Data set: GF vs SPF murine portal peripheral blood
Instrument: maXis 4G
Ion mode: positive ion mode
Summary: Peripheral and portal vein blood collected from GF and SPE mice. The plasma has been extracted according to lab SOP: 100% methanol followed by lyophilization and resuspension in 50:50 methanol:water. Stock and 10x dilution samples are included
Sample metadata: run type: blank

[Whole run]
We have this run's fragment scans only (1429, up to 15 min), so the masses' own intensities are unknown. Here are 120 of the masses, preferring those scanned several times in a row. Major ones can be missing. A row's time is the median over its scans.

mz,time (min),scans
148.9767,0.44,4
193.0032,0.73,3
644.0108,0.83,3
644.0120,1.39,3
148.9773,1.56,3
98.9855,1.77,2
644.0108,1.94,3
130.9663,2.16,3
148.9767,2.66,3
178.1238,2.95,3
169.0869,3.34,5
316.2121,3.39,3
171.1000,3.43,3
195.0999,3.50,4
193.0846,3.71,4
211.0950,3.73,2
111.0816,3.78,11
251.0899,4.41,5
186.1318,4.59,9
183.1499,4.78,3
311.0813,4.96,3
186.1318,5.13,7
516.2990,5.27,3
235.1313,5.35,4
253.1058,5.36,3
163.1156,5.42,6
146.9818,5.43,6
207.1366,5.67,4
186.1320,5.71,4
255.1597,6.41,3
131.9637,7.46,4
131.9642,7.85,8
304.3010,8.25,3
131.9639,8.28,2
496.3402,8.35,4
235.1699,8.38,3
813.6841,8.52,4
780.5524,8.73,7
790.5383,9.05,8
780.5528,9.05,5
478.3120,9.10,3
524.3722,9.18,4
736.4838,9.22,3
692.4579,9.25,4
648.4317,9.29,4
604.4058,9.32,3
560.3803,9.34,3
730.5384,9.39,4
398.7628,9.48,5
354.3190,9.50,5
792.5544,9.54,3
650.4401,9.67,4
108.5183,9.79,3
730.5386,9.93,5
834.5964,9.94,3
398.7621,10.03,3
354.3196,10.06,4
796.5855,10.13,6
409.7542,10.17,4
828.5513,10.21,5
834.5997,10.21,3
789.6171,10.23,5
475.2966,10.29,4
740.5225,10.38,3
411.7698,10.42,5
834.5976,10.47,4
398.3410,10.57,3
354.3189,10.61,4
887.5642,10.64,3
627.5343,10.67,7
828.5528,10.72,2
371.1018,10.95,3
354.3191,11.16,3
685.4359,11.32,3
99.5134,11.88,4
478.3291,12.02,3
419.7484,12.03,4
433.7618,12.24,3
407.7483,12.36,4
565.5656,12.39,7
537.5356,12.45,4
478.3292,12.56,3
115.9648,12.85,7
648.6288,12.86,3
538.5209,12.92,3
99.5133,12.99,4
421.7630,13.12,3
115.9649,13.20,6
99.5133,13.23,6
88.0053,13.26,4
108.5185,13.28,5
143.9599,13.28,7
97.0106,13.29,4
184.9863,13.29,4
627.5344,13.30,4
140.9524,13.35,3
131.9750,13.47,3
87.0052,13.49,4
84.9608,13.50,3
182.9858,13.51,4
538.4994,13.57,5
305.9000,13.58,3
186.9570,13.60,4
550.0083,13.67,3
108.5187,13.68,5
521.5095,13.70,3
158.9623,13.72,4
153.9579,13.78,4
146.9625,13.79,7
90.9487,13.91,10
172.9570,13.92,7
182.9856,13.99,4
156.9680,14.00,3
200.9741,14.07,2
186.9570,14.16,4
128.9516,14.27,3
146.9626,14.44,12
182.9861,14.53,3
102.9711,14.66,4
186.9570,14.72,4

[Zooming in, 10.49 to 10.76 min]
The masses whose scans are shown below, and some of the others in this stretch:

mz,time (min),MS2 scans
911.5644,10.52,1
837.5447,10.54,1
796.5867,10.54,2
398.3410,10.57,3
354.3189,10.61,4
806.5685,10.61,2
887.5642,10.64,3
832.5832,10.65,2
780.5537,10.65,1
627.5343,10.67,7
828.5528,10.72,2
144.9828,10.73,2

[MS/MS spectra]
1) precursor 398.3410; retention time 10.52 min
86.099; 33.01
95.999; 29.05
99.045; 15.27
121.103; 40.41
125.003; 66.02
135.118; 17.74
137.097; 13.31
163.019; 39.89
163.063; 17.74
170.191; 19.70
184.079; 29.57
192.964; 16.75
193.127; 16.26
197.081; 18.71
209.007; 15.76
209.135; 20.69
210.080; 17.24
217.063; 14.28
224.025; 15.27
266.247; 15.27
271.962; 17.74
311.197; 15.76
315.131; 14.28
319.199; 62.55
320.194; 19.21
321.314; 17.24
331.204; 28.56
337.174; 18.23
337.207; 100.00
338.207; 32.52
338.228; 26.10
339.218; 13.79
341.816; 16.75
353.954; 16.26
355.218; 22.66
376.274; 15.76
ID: Unassigned.

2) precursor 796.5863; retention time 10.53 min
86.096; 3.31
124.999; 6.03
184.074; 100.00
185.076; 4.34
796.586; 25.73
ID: Best ion formula, uncertain: C45H83NO8P+.
Peaks: 796.586 = C45H83NO8P+ (precursor); 184.074 = C5H15NO4P+

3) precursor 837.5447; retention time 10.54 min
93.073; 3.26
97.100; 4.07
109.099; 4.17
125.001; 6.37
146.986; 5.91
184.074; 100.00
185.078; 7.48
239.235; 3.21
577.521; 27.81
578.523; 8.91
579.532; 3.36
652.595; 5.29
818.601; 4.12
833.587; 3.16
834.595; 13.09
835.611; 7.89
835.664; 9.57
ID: Probably PS 40:6, C46H78NO10P, as [M+H]+. The selected precursor is its M+1 isotope peak.

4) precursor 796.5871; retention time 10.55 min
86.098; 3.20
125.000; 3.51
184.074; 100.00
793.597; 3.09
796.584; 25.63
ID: Ion formula C45H83NO8P+; adduct and structure open. Likely class: Glycerophospholipids.
Peaks: 796.584 = C45H83NO8P+ (precursor); 184.074 = C5H15NO4P+

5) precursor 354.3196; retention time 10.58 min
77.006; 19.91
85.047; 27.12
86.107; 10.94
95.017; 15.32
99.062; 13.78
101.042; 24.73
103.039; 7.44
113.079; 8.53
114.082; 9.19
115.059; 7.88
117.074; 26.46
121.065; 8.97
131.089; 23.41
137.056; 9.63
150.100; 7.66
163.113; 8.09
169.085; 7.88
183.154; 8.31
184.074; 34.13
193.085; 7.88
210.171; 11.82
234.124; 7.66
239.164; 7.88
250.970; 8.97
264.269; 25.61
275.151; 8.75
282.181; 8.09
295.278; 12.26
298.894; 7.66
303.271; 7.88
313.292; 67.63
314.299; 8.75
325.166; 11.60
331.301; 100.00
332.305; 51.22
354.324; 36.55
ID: Not annotated.

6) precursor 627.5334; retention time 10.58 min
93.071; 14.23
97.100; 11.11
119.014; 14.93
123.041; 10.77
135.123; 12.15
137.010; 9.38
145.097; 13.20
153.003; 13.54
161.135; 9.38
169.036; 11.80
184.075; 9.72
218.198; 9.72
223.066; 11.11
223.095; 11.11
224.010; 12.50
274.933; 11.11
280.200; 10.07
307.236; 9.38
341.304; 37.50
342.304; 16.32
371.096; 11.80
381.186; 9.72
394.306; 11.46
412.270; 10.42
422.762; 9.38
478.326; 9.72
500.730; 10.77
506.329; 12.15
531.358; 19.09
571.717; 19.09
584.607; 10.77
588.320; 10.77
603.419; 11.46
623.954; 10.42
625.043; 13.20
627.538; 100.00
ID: Best ion formula, uncertain: C41H71O4+. This scan alone may not settle the call. Some main peaks are unassigned, so the spectrum may be mixed.

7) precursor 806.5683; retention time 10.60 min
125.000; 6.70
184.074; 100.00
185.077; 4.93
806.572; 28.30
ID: Likely formula C46H80NO8P ([M+H]+, ion C46H81NO8P+). Likely class: Glycerophospholipids.
Peaks: 806.572 = C46H81NO8P+ (precursor); 184.074 = C5H15NO4P+; 125.000 = C2H6O4P+

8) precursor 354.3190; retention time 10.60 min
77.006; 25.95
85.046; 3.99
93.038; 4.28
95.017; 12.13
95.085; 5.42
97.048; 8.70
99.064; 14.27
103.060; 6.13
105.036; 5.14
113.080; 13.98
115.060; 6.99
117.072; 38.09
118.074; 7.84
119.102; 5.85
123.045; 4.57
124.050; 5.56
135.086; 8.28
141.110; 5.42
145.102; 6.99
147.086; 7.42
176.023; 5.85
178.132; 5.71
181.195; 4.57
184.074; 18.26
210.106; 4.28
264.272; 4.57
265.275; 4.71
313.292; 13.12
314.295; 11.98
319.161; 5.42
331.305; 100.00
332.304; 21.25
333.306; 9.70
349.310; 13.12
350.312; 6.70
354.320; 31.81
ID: Unassigned.

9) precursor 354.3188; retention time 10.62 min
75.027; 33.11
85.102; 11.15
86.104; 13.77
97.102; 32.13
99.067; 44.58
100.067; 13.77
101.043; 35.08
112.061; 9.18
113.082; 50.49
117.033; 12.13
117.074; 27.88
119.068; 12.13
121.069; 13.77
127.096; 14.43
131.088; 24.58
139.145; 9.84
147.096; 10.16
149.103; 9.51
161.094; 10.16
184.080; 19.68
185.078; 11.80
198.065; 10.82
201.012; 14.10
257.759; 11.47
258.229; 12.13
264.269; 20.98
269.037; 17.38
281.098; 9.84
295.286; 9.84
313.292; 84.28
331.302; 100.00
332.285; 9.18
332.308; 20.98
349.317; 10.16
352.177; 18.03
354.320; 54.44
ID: No confident match or formula.

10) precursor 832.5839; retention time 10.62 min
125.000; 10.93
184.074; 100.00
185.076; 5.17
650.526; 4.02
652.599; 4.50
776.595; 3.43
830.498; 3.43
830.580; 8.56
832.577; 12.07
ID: Likely formula C48H82NO8P ([M+H]+, ion C48H83NO8P+). Likely class: Glycerophospholipids. This scan alone may not settle the call.
Peaks: 184.074 = C5H15NO4P+; 125.000 = C2H6O4P+

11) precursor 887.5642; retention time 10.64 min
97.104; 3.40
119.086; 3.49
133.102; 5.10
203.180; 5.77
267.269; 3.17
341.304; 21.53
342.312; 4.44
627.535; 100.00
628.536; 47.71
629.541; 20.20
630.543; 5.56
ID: Best ion formula, uncertain: C47H84O13P+. This scan alone may not settle the call.

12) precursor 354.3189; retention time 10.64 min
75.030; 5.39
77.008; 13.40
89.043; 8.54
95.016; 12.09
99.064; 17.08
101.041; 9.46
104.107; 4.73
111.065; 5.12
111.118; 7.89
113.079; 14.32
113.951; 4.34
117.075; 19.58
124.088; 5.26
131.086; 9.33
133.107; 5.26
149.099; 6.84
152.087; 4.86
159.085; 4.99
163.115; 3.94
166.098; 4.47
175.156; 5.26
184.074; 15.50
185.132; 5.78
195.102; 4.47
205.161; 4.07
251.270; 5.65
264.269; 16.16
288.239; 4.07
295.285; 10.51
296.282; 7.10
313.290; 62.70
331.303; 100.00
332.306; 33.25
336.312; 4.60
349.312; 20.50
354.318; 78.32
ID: Not annotated.

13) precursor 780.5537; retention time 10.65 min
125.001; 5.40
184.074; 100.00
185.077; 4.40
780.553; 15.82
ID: Fragments are those of a phosphatidylcholine. Mass fits PC 36:5, C44H78NO8P, as [M+H]+.
Peaks: 780.553 = C44H79NO8P+ (precursor); 184.074 = C5H15NO4P+; 125.001 = C2H6O4P+

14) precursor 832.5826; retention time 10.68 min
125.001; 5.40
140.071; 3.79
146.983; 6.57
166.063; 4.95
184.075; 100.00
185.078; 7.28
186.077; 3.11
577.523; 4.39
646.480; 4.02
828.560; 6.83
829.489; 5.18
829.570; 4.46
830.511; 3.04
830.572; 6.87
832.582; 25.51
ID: Likely formula C48H82NO8P ([M+H]+, ion C48H83NO8P+). Likely class: Glycerophospholipids.
Peaks: 832.582 = C48H83NO8P+ (precursor); 577.523 = C37H69O4+; 184.075 = C5H15NO4P+; 166.063 = C5H13NO3P+; 125.001 = C2H6O4P+

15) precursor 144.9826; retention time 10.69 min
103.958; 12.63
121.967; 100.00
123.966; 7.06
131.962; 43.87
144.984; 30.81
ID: Likely inorganic or metal-containing ion.

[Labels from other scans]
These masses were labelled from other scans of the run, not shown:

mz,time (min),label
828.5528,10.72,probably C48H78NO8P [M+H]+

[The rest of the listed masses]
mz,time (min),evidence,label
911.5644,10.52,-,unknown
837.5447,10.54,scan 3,perhaps an isotope peak of C46H79NO10P+
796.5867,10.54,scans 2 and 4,tentatively C45H83NO8P+
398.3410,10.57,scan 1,unknown
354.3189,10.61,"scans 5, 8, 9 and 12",unknown
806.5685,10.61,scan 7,probably C46H80NO8P [M+H]+
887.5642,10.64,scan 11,tentatively C47H84O13P+
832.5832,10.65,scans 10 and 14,probably C48H82NO8P [M+H]+
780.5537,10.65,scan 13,"PC 36:5, C44H78NO8P [M+H]+"
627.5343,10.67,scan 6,tentatively C41H71O4+ (the spectrum may be mixed)
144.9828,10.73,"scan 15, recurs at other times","probably an inorganic or metal-containing ion (perhaps background, or a peak's tail)"